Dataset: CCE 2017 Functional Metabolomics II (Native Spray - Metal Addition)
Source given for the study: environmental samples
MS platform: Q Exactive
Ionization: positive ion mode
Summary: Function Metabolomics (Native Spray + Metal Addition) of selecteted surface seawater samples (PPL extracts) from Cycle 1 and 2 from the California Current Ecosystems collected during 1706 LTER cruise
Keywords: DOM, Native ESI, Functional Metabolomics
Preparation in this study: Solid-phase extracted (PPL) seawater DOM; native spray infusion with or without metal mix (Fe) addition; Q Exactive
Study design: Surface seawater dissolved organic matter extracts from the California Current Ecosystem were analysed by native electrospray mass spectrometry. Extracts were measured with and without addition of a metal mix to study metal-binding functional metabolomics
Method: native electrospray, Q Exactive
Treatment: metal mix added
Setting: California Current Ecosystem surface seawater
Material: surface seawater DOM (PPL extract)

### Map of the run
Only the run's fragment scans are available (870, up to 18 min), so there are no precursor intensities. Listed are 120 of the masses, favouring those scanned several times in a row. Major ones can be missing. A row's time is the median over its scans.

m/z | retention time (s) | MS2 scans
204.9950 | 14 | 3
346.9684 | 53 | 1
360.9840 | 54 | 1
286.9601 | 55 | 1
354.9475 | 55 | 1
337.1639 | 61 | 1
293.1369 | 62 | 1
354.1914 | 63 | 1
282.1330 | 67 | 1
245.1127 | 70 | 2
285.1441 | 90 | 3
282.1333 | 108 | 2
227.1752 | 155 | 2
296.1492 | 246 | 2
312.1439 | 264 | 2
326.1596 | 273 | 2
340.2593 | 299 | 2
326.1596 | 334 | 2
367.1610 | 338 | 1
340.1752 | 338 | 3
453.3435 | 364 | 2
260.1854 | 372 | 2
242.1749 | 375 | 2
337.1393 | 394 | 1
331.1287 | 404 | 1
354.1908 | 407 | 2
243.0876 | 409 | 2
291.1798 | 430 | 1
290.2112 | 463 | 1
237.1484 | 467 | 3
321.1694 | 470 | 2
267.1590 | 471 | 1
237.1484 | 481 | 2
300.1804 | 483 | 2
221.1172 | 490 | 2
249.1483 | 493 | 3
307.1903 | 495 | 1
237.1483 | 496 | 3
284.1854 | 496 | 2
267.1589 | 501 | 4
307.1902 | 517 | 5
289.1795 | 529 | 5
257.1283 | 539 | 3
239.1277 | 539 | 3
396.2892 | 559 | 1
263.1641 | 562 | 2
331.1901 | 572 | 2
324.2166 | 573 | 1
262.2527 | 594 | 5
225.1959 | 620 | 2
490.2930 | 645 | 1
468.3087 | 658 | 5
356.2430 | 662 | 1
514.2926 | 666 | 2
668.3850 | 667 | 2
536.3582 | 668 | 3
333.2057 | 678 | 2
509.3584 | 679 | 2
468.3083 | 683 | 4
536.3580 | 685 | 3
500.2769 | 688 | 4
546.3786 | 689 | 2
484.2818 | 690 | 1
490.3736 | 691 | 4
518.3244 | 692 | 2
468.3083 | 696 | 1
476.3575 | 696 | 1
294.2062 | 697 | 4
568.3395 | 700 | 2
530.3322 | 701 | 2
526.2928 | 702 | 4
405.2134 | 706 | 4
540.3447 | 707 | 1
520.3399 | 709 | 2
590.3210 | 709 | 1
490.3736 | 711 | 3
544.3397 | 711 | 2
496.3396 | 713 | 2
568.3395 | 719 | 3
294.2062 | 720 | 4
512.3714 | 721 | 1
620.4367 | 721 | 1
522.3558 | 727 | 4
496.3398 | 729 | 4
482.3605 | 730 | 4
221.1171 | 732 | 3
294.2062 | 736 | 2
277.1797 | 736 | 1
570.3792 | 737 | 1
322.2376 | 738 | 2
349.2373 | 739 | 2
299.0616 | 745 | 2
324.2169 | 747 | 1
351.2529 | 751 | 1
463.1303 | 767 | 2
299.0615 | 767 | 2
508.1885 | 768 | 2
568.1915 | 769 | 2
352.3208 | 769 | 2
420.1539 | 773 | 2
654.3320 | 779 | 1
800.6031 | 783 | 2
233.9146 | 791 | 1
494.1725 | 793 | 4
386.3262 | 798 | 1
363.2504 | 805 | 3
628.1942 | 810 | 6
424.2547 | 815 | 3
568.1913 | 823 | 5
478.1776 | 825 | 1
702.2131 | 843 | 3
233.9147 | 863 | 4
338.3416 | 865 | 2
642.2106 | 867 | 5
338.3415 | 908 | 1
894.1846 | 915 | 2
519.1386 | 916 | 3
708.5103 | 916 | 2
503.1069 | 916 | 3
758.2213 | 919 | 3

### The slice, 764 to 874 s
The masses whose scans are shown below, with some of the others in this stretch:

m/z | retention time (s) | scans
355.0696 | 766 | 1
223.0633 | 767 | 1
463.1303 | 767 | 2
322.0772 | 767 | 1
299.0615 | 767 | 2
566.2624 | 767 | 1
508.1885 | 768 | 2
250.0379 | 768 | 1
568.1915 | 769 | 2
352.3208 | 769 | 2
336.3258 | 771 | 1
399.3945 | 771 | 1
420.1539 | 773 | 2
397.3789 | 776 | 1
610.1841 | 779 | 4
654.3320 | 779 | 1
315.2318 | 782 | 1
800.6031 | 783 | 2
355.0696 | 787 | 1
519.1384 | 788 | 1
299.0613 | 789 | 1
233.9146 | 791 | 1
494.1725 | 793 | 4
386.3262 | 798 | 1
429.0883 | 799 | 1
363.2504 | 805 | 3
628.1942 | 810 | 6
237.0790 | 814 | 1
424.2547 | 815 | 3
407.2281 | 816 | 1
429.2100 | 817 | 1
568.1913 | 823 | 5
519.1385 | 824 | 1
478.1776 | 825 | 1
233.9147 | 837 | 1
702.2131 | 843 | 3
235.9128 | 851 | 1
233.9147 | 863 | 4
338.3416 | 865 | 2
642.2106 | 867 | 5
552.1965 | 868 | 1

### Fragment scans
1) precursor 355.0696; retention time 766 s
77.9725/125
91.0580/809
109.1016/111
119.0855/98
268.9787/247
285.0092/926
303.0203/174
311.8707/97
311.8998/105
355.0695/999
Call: Reads as siloxane background ion. A better scan would help confirm this.

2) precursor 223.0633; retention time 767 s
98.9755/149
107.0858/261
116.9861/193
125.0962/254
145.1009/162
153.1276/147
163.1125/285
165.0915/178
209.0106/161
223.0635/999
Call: Low-mass fragments fit 125.0962 C8H13O+, 107.0858 C8H11+.

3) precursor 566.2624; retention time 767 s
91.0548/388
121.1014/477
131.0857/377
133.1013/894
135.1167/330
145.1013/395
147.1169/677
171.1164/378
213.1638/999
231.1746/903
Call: Tentatively the lipid SQMG 16:4 (C25H40O11S, [M+NH4]+).
Assigned peaks: 231.1746: C16H23O+; 213.1638: C16H21+; 171.1164: C13H15+; 147.1169: C11H15+; 145.1013: C11H13+; 135.1167: C10H15+; 133.1013: C10H13+; 131.0857: C10H11+; 91.0548: C7H7+

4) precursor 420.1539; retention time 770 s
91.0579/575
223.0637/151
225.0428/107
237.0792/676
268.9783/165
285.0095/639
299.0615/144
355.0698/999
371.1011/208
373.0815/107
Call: Reads as siloxane background ion.

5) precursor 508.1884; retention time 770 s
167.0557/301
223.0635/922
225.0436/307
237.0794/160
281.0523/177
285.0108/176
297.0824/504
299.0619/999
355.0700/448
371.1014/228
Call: No confident match or formula.

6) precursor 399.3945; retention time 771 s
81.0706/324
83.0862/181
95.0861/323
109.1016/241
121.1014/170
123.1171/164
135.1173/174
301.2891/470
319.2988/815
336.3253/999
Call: Low-mass fragments fit 135.1173 C10H15+, 123.1171 C9H15+, 109.1016 C8H13+, 95.0861 C7H11+, 83.0862 C6H11+, 81.0706 C6H9+.

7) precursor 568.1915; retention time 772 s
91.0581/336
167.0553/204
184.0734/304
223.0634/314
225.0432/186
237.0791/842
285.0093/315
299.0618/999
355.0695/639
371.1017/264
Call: No confident match or formula.

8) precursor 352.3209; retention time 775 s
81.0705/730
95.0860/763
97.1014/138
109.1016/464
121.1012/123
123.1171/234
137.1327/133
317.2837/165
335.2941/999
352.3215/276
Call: Ion formula C22H42NO2+; adduct and structure open.
Assigned peaks: 352.3215: C22H42NO2+ precursor; 137.1327: C10H17+; 123.1171: C9H15+; 109.1016: C8H13+; 97.1014: C7H13+; 95.0860: C7H11+; 81.0705: C6H9+

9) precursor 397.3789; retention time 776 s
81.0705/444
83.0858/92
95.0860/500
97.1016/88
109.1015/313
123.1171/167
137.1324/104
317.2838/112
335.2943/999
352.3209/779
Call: Low-mass fragments fit 123.1171 C9H15+, 109.1015 C8H13+, 97.1016 C7H13+, 95.0860 C7H11+, 83.0858 C6H11+, 81.0705 C6H9+.

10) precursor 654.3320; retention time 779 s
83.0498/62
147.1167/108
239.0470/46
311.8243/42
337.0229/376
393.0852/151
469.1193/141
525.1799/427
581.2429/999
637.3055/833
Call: [M+NH4]+ of C33H50O8P2; best candidate, uncertain: CC(C)(C)c1ccc(OP2(=O)OCC3(CO2)COP(=O)(Oc2ccc(C(C)(C)C)cc2C(C)(C)C)OC3)c(C(C)(C)C)c1.
Assigned peaks: 637.3055: C33H51O8P2+ (NH3 lost); 581.2429: C29H43O8P2+ (C4H11N lost); 469.1193: C21H27O8P2+; 239.0470: C11H12O4P+; 147.1167: C11H15+; 83.0498: C5H7O+
Candidates for C33H50O8P2 [M+NH4]+, with the chance of each: 0.66 CC(C)(C)c1ccc(OP2(=O)OCC3(CO2)COP(=O)(Oc2ccc(C(C)(C)C)cc2C(C)(C)C)OC3)c(C(C)(C)C)c1; 0.34 none of these

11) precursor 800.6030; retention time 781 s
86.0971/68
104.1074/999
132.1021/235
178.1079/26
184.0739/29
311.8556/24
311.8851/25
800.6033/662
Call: Ion formula probably C48H82NO8+.
Assigned peaks: 800.6033: C48H82NO8+ precursor; 132.1021: C6H14NO2+; 104.1074: C5H14NO+; 86.0971: C5H12N+

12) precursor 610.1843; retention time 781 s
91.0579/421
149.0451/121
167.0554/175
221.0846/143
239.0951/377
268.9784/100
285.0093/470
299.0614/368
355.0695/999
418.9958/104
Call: Reads as siloxane background ion.

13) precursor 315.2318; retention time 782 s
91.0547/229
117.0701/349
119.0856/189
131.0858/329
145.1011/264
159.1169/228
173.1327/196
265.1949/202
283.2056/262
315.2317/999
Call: Tentatively the lipid FA 20:5;O methyl ester (C21H32O3, [M+H-H2O]+).
Assigned peaks: 315.2317: C21H31O2+ precursor; 283.2056: C20H27O+ (CH4O lost); 173.1327: C13H17+; 159.1169: C12H15+; 145.1011: C11H13+; 131.0858: C10H11+; 119.0856: C9H11+; 117.0701: C9H9+; 91.0547: C7H7+

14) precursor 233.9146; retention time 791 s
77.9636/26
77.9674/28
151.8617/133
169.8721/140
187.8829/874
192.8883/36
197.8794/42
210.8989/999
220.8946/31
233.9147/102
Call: Reads as inorganic or metal-containing ion.

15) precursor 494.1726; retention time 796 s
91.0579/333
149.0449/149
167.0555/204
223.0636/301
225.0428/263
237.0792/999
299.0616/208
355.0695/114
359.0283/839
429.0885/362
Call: Reads as siloxane background ion.

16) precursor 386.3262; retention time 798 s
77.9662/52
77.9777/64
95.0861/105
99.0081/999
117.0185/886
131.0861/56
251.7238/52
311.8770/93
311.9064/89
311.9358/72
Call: Ion C22H44NO4+, likely [M+NH4]+ of C22H40O4; structure open.
Assigned peaks: 131.0861: C10H11+; 117.0185: C4H5O4+; 99.0081: C4H3O3+; 95.0861: C7H11+
Candidates for C22H40O4 [M+NH4]+, with the chance of each: 0.44 Octadecyl fumarate, CCCCCCCCCCCCCCCCCCOC(=O)C=CC(=O)O; 0.04 dinonyl (Z)-but-2-enedioate, CCCCCCCCCOC(=O)C=CC(=O)OCCCCCCCCC; 0.04 4-O-decyl 1-O-octyl (E)-but-2-enedioate, CCCCCCCCCCOC(=O)C=CC(=O)OCCCCCCCC; 0.03 bis(7-methyloctyl) (Z)-but-2-enedioate, CC(C)CCCCCCOC(=O)C=CC(=O)OCCCCCCC(C)C; 0.03 1-O-decyl 4-O-octan-2-yl (E)-but-2-enedioate, CCCCCCCCCCOC(=O)C=CC(=O)OC(C)CCCCCC; 0.42 none of these

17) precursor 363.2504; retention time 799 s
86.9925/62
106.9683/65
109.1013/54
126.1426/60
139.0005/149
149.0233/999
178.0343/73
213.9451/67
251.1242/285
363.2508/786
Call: Ion formula probably C20H36NaO4+. A better scan would help confirm this.

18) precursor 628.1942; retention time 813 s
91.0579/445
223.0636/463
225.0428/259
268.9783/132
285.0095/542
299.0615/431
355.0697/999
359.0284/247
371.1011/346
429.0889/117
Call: Reads as siloxane background ion.

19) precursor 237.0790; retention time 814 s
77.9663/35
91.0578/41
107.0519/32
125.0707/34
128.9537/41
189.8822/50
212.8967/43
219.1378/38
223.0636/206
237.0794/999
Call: Ranked ion formulas (unconfirmed): C9H17O5S+ 0.14.

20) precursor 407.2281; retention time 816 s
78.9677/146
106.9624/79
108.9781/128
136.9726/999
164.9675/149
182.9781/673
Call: Ion C20H39O4S2+, likely [M+H]+ of C20H38O4S2; structure open.
Assigned peaks: 182.9781: C4H7O4S2+; 164.9675: C4H5O3S2+; 136.9726: C3H5O2S2+; 108.9781: C2H5OS2+; 106.9624: C2H3OS2+; 78.9677: CH3S2+
Candidates for C20H38O4S2 [M+H]+, with the chance of each: 0.40 CCCCC(CC)COC(=O)CSSCC(=O)OCC(CC)CCCC; 0.06 CC(C)CCCCCOC(=O)CSSCC(=O)OCCCCCC(C)C; 0.04 octyl 2-[(2-octoxy-2-oxoethyl)disulfanyl]acetate, CCCCCCCCOC(=O)CSSCC(=O)OCCCCCCCC; 0.50 none of these

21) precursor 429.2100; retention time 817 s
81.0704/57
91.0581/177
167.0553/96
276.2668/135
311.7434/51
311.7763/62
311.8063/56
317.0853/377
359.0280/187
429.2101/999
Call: Comes out with scan 20, and together they fit one molecule, C20H38O4S2, as [M+H]+ there and [M+Na]+ here. That would make the ion C20H38NaO4S2+.

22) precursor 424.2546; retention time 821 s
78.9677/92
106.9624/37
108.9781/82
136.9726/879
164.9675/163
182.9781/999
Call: Elutes with scan 20, and the two masses fit one molecule, C20H38O4S2, as [M+H]+ there and [M+NH4]+ here. That would make the ion C20H42NO4S2+.
Assigned peaks: 182.9781: C4H7O4S2+; 164.9675: C4H5O3S2+; 136.9726: C3H5O2S2+; 108.9781: C2H5OS2+; 78.9677: CH3S2+
Candidates for C20H38O4S2 [M+NH4]+, with the chance of each: 0.21 CCCCC(CC)COC(=O)CSSCC(=O)OCC(CC)CCCC; 0.07 CC(C)CCCCCOC(=O)CSSCC(=O)OCCCCCC(C)C; 0.04 octyl 2-[(2-octoxy-2-oxoethyl)disulfanyl]acetate, CCCCCCCCOC(=O)CSSCC(=O)OCCCCCCCC; 0.04 CCCCCC(CC)OC(=O)CSSCC(=O)OC(CC)CCCCC; 0.64 none of these

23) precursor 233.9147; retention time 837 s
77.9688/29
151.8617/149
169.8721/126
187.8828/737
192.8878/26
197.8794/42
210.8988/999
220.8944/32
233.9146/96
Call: Reads as inorganic or metal-containing ion.

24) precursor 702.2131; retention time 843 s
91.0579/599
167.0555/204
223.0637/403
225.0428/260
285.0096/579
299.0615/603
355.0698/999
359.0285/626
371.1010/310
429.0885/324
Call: Reads as siloxane background ion.

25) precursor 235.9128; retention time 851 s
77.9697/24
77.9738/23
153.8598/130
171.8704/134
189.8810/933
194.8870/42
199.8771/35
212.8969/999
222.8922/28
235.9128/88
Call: Reads as inorganic or metal-containing ion.

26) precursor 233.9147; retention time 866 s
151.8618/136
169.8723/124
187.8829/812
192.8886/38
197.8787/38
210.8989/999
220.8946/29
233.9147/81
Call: Reads as inorganic or metal-containing ion.

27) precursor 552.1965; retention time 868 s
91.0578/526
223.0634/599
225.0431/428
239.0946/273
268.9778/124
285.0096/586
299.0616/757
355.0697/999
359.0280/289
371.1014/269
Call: Reads as siloxane background ion.

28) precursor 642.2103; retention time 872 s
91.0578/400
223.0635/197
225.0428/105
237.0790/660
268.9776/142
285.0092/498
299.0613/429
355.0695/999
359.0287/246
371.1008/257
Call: Reads as siloxane background ion.

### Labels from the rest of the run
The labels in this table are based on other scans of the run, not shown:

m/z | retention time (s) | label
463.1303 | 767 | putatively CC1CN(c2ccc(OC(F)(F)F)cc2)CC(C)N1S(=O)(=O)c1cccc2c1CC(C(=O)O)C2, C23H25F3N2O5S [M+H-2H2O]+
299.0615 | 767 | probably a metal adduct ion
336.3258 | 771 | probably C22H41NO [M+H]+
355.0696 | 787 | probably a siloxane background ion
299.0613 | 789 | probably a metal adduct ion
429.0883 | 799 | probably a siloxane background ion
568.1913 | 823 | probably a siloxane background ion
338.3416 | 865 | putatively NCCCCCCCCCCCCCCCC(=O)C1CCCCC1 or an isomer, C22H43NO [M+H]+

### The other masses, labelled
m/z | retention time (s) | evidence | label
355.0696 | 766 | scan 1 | probably a siloxane background ion
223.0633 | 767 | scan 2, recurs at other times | not assigned (perhaps background, or a peak's tail)
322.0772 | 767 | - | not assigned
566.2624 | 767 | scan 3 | tentatively SQMG 16:4, C25H40O11S [M+NH4]+
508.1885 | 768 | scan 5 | not assigned
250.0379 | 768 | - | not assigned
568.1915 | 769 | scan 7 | not assigned
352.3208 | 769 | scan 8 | C22H42NO2+
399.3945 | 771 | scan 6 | not assigned
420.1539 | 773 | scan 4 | probably a siloxane background ion
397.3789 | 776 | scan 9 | not assigned
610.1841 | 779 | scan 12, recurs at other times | probably a siloxane background ion (perhaps background, or a peak's tail)
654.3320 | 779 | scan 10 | tentatively CC(C)(C)c1ccc(OP2(=O)OCC3(CO2)COP(=O)(Oc2ccc(C(C)(C)C)cc2C(C)(C)C)OC3)c(C(C)(C)C)c1, C33H50O8P2 [M+NH4]+, usually a lab contaminant
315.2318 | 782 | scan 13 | tentatively FA 20:5;O methyl ester, C21H32O3 [M+H-H2O]+
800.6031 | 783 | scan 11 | tentatively C48H82NO8+
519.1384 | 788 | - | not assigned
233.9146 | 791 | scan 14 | probably an inorganic or metal-containing ion
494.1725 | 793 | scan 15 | probably a siloxane background ion
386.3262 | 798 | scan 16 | probably C22H40O4 [M+NH4]+
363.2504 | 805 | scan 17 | tentatively C20H36NaO4+
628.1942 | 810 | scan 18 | probably a siloxane background ion
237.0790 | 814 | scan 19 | not assigned
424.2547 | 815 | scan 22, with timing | probably [M+NH4]+ of the molecule that gives 407.2281 (C20H38O4S2)
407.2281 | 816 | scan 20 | probably C20H38O4S2 [M+H]+
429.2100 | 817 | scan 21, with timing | probably [M+Na]+ of the molecule that gives 407.2281 (C20H38O4S2)
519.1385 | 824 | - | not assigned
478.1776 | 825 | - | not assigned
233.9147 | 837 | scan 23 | probably an inorganic or metal-containing ion
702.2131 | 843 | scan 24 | probably a siloxane background ion
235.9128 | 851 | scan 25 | probably an inorganic or metal-containing ion
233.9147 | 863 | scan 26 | probably an inorganic or metal-containing ion
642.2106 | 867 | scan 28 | probably a siloxane background ion
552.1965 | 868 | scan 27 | probably a siloxane background ion

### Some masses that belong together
- At 816 s, 3 masses probably come from one molecule, C20H38O4S2: 407.2281 [M+H]+, 429.2100 [M+Na]+ and 424.2547 [M+NH4]+.